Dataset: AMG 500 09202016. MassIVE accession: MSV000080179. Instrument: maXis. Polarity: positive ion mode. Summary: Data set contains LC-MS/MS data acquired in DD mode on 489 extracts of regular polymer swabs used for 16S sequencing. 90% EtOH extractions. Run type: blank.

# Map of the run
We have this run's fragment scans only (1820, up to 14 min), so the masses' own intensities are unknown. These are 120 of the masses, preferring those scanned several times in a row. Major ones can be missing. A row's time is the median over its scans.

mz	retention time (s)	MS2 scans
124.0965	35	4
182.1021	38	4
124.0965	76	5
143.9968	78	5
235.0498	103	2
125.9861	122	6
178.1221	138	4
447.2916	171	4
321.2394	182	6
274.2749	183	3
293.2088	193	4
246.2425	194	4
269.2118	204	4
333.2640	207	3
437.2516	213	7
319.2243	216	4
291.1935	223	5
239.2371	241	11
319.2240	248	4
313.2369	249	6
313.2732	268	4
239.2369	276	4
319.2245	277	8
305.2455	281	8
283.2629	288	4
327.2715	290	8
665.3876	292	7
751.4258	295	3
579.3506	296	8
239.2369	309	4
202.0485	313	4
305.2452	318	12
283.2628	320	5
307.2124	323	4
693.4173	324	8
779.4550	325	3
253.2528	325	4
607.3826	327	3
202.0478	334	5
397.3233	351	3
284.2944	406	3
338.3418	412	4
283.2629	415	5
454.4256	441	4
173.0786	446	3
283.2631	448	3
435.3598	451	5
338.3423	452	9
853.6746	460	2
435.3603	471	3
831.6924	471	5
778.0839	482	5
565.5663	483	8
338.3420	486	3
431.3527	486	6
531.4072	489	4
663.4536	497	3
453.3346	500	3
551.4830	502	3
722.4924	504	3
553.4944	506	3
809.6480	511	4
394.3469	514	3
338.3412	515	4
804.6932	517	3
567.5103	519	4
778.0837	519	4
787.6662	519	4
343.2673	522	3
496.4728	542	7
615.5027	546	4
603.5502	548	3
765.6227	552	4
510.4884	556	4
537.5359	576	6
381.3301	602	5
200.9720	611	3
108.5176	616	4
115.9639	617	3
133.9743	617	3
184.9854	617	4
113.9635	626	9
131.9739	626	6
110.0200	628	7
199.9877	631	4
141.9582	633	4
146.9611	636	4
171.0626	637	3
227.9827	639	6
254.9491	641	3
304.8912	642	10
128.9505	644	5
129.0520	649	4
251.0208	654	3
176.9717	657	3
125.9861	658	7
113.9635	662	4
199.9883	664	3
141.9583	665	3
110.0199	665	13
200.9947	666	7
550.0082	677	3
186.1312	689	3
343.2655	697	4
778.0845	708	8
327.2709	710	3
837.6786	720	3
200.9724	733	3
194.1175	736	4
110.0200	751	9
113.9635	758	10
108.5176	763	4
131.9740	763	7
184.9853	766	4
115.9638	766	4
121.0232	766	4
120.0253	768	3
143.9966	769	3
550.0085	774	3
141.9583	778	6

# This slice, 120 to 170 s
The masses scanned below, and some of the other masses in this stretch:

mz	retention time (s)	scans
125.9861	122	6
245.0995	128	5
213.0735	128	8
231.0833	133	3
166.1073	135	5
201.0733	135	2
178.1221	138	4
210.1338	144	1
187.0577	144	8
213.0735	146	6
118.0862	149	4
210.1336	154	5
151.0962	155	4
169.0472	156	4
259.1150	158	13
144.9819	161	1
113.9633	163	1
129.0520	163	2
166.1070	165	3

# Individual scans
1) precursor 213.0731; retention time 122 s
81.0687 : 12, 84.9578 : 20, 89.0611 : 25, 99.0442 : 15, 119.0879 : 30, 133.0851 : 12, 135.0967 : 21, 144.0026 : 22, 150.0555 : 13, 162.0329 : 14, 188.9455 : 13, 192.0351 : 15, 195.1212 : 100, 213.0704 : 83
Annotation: Low-mass fragments fit 99.0442 C5H7O2+.

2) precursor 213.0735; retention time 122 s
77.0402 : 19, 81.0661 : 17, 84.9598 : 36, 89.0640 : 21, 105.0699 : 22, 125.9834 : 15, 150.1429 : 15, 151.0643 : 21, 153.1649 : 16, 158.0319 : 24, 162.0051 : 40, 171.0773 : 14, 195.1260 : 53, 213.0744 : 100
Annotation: No annotation.

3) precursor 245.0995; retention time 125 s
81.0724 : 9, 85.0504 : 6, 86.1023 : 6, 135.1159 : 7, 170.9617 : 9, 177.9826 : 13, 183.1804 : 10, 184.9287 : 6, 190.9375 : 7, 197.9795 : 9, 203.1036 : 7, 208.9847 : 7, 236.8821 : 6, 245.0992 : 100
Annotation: No annotation.

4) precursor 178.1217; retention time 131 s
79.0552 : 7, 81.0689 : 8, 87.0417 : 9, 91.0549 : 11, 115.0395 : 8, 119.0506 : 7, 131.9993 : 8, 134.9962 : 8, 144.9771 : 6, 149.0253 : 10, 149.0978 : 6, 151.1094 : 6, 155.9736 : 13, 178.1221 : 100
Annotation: Ion formula probably C11H16NO+. A better scan would help confirm this.

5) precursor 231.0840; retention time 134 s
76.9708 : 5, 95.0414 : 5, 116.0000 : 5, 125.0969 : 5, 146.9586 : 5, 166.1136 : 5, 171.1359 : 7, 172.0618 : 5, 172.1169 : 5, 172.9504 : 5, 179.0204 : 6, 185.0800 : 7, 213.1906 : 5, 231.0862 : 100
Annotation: Unassigned.

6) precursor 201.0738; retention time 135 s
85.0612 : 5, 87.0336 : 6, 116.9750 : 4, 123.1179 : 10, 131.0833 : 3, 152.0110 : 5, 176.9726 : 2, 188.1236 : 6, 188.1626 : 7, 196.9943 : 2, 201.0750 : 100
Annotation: Likely inorganic or metal-containing ion. A better scan would help confirm this. Confidence 0.50.

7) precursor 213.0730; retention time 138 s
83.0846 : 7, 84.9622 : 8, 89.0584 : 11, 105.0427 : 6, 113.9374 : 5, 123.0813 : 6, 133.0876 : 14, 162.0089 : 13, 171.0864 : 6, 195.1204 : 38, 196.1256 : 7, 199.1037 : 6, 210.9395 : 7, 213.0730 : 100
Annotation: Low-mass fragments fit 83.0846 C6H11+.

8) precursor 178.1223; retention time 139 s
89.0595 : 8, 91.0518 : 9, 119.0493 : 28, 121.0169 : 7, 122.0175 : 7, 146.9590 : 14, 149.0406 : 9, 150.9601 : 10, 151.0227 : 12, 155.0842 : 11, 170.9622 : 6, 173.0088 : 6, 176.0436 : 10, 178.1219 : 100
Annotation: Ion formula probably C11H16NO+.

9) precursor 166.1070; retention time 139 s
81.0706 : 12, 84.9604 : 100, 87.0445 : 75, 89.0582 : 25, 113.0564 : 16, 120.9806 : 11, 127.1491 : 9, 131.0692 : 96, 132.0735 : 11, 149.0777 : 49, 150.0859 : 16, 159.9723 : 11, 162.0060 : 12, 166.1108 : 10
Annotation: Ion formula probably C6H16NO4+. A better scan would help confirm this.

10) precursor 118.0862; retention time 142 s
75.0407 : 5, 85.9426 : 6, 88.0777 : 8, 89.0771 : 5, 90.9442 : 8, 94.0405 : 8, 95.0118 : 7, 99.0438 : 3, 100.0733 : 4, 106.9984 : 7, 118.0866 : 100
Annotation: Ion formula probably C5H12NO2+.

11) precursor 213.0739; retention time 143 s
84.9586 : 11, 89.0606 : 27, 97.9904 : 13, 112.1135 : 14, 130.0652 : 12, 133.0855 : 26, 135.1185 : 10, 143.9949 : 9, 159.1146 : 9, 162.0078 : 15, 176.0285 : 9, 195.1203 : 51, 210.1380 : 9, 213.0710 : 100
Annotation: Low-mass fragments fit 89.0606 C4H9O2+. Often a marker: 89.0606 (polyethylene glycol unit); isomers are possible.

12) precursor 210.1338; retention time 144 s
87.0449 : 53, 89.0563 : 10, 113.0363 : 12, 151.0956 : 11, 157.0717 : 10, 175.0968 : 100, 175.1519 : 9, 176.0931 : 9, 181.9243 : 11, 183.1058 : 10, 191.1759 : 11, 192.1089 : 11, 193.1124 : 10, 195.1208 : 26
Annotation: Likely formula C8H16O5 ([M+NH4]+, ion C8H20NO5+). A better scan would help confirm this. Confidence 0.90.
Chance of each structure for C8H16O5 [M+NH4]+: 2-(2-hydroxyethoxy)ethyl 4-hydroxybutanoate, O=C(CCCO)OCCOCCO: 0.16; CC(O)CC(=O)OCCOCCO (in silico): 0.05; not listed: 0.79
Assigned peaks: 87.0449 = C4H7O2+; 151.0956 = C6H15O4+ loss of C2H5NO; 175.0968 = C8H15O4+ loss of H2O + NH3

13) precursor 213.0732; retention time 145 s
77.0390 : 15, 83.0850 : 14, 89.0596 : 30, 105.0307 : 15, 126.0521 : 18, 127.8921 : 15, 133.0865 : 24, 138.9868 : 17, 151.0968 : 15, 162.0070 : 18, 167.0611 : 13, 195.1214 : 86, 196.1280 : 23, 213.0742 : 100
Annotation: Low-mass fragments fit 133.0865 C6H13O3+, 89.0596 C4H9O2+, 83.0850 C6H11+, 77.0390 C6H5+. Often a marker: 133.0865 (polyethylene glycol unit), 89.0596 (polyethylene glycol unit); isomers are possible.

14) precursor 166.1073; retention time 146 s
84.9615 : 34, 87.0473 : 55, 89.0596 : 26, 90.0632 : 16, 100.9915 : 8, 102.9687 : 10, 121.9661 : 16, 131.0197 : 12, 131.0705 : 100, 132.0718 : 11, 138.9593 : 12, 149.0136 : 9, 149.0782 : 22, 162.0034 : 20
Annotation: Ion formula probably C6H16NO4+. A better scan would help confirm this.

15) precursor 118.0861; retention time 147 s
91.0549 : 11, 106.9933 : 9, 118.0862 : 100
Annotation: Ion formula probably C5H12NO2+. A better scan would help confirm this.

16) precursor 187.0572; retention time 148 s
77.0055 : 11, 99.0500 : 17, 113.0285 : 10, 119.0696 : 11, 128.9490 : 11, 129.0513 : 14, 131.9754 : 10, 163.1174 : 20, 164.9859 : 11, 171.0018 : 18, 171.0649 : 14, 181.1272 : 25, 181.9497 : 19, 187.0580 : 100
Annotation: Low-mass fragments fit 119.0696 C5H11O3+.

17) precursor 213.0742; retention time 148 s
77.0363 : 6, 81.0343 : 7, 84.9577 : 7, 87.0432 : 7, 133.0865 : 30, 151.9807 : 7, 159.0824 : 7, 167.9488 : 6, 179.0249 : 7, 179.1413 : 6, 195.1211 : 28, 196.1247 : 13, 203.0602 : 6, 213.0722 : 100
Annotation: Low-mass fragments fit 133.0865 C6H13O3+, 87.0432 C4H7O2+. Often a marker: 133.0865 (polyethylene glycol unit); isomers are possible.

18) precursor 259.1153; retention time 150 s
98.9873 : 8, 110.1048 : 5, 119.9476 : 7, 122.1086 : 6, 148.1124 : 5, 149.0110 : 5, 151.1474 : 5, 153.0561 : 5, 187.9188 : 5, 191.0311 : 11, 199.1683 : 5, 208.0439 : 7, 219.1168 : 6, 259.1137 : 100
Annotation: No confident match or formula.

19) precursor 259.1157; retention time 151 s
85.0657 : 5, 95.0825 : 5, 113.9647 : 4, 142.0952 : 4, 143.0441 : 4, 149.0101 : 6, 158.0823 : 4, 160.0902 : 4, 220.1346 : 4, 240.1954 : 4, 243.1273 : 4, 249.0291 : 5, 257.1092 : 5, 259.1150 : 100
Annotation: Low-mass fragments fit 85.0657 C5H9O+.

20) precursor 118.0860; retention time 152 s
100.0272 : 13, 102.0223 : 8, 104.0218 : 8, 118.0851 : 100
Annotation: Ion formula probably C5H12NO2+.

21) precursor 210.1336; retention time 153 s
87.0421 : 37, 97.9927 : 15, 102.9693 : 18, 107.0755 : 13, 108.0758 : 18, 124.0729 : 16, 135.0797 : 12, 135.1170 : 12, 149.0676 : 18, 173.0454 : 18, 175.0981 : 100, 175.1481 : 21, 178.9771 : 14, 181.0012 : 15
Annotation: The ion is C8H20NO5+. A better scan would help confirm this. Much of the strong signal is not assigned to this ion.

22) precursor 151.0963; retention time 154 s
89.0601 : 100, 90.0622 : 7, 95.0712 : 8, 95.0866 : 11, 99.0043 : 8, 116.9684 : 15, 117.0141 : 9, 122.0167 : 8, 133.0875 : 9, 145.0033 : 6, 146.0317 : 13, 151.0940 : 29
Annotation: Likely formula C6H14O4 ([M+H]+, ion C6H15O4+). A better scan would help confirm this. Confidence 0.83.
Chance of each structure for C6H14O4 [M+H]+: Triethylene glycol, OCCOCCOCCO: 0.35; not listed: 0.65
Assigned peaks: 89.0601 = C4H9O2+ loss of C2H6O2

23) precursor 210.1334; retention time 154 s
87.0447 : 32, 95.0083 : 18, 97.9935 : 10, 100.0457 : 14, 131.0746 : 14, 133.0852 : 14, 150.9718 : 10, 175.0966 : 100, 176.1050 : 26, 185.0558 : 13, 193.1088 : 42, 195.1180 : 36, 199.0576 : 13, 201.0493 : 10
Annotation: Ion formula probably C8H20NO5+. Confidence 0.73.
Assigned peaks: 87.0447 = C4H7O2+; 133.0852 = C6H13O3+ loss of C2H7NO2; 175.0966 = C8H15O4+ loss of H2O + NH3

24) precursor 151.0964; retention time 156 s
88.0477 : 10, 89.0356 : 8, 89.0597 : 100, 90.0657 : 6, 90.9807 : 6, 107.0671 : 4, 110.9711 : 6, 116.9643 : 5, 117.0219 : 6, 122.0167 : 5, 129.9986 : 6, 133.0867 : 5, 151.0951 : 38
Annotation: [M+H]+ of C6H14O4; best candidate, uncertain: Triethylene glycol, OCCOCCOCCO. Confidence 0.69. Class: Organooxygen compounds. A better scan would help confirm this.
Chance of each structure for C6H14O4 [M+H]+: Triethylene glycol, OCCOCCOCCO: 0.69; not listed: 0.31
Assigned peaks: 89.0597 = C4H9O2+ loss of C2H6O2; 133.0867 = C6H13O3+ loss of H2O; 151.0951 = C6H15O4+ precursor

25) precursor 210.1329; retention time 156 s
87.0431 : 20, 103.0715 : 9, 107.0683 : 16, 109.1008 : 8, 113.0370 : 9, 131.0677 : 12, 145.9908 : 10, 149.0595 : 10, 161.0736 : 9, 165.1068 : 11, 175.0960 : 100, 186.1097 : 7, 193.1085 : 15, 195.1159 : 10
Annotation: Ion formula probably C8H20NO5+. Confidence 0.79.
Assigned peaks: 87.0431 = C4H7O2+; 175.0960 = C8H15O4+ loss of H2O + NH3

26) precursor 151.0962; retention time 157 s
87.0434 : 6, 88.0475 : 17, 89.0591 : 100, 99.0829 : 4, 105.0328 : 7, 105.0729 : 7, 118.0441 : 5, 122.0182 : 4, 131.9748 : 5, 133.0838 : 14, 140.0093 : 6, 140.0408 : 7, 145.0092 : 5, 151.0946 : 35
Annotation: Likely formula C6H14O4 ([M+H]+, ion C6H15O4+). Confidence 0.89.
Chance of each structure for C6H14O4 [M+H]+: Triethylene glycol, OCCOCCOCCO: 0.39; not listed: 0.61
Assigned peaks: 87.0434 = C4H7O2+; 89.0591 = C4H9O2+ loss of C2H6O2; 151.0946 = C6H15O4+ precursor

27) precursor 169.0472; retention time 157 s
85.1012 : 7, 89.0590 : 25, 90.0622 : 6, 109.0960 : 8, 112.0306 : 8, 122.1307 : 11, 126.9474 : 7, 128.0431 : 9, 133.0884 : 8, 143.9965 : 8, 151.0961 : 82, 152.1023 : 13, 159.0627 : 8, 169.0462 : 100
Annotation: Low-mass fragments fit 89.0590 C4H9O2+. Often a marker: 89.0590 (polyethylene glycol unit); isomers are possible.

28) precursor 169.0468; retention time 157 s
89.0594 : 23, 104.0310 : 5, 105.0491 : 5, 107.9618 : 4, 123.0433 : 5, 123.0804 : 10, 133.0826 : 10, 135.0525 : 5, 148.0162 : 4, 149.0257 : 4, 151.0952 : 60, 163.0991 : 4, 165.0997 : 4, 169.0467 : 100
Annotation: Ion formula probably C6H10NaO4+.

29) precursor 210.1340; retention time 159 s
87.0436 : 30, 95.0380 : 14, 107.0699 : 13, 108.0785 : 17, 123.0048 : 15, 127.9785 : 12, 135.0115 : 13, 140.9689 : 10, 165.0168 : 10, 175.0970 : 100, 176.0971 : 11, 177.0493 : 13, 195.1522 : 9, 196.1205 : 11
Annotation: Likely formula C8H16O5 ([M+NH4]+, ion C8H20NO5+). A better scan would help confirm this. Confidence 0.92.
Chance of each structure for C8H16O5 [M+NH4]+: 2-[2-[2-(2-hydroxyethoxy)ethoxy]ethoxy]acetaldehyde, O=CCOCCOCCOCCO: 0.15; 1,4,7,10-tetraoxacyclododecan-2-ol, OC1COCCOCCOCCO1: 0.05; 2-[2-(2-hydroxyethoxy)ethoxy]ethyl acetate, CC(=O)OCCOCCOCCO: 0.05; not listed: 0.75
Assigned peaks: 87.0436 = C4H7O2+; 107.0699 = C4H11O3+ loss of C4H9NO2; 175.0970 = C8H15O4+ loss of H2O + NH3

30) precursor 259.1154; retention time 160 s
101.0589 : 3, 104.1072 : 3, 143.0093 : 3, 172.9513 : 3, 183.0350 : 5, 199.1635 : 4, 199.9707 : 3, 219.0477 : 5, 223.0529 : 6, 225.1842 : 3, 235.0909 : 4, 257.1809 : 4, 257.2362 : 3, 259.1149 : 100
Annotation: Low-mass fragments fit 104.1072 C5H14NO+. Often a marker: 104.1072 (choline); isomers are possible.

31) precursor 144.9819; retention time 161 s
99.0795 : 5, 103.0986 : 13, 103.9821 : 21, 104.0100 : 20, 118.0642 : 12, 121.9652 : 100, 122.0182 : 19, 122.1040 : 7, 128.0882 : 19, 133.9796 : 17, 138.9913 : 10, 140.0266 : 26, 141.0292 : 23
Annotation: No annotation.

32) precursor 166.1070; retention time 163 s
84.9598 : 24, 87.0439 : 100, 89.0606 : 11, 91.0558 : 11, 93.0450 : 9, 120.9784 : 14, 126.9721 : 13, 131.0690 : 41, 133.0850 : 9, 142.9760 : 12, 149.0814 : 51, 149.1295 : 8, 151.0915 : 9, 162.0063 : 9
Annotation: Ion formula probably C6H16NO4+. A better scan would help confirm this. Confidence 0.62.
Assigned peaks: 87.0439 = C4H7O2+; 89.0606 = C4H9O2+ loss of C2H7NO2; 149.0814 = C6H13O4+ loss of NH3

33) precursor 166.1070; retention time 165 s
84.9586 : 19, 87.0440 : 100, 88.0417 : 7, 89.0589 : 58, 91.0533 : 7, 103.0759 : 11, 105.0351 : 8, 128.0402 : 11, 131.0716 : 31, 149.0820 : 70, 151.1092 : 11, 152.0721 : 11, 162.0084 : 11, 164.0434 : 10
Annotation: Low-mass fragments fit 103.0759 C5H11O2+, 89.0589 C4H9O2+. Often a marker: 89.0589 (polyethylene glycol unit); isomers are possible.

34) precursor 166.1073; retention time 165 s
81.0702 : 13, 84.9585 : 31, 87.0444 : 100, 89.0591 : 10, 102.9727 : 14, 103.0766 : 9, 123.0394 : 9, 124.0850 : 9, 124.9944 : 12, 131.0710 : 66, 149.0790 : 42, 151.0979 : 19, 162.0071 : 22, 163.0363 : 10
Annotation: Ion formula probably C6H16NO4+. The call may need more than this one scan. Confidence 0.70.
Chance of each structure for C6H12O4 [M+NH4]+: 2-[2-(2-hydroxyethoxy)ethoxy]acetaldehyde, O=CCOCCOCCO: 0.25; C=C(OCCO)OCCO (in silico): 0.03; not listed: 0.72
Assigned peaks: 87.0444 = C4H7O2+; 89.0591 = C4H9O2+ loss of C2H7NO2; 131.0710 = C6H11O3+ loss of H2O + NH3

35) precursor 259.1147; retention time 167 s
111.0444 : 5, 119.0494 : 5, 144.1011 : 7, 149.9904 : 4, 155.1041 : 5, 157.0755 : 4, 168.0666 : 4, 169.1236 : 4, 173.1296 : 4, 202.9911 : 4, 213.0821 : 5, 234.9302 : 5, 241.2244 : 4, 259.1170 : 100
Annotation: No confident match or formula.

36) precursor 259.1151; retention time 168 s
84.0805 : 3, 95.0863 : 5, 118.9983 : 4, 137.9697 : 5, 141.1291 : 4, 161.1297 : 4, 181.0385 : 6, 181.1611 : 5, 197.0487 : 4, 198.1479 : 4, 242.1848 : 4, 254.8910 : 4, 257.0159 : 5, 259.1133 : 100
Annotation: Low-mass fragments fit 95.0863 C7H11+, 84.0805 C5H10N+. Often a marker: 84.0805 (lysine or pipecolate immonium); isomers are possible.

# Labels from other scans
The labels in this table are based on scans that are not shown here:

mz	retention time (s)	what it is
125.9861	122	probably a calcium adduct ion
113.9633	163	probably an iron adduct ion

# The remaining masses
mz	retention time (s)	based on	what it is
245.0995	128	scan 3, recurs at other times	no label (perhaps background, or a peak's tail)
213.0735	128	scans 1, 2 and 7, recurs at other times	no label (perhaps background, or a peak's tail)
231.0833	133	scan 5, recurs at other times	no label (perhaps background, or a peak's tail)
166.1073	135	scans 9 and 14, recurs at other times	tentatively C6H16NO4+ (perhaps background, or a peak's tail)
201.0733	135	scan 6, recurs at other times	probably an inorganic or metal-containing ion (perhaps background, or a peak's tail)
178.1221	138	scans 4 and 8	tentatively C11H16NO+
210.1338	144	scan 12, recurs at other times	probably C8H16O5 [M+NH4]+ (perhaps background, or a peak's tail)
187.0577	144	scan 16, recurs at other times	no label (perhaps background, or a peak's tail)
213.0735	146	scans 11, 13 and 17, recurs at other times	no label (perhaps background, or a peak's tail)
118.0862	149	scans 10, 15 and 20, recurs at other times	tentatively C5H12NO2+ (perhaps background, or a peak's tail)
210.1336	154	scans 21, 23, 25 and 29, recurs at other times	probably C8H16O5 [M+NH4]+ (perhaps background, or a peak's tail)
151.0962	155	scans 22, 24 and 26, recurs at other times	tentatively Triethylene glycol, C6H14O4 [M+H]+, usually a lab contaminant (perhaps background, or a peak's tail)
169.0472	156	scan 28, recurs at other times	tentatively C6H10NaO4+ (perhaps background, or a peak's tail)
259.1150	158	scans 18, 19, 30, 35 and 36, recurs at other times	no label (perhaps background, or a peak's tail)
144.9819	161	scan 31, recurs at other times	no label (perhaps background, or a peak's tail)
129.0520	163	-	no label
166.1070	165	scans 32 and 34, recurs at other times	tentatively C6H16NO4+ (perhaps background, or a peak's tail)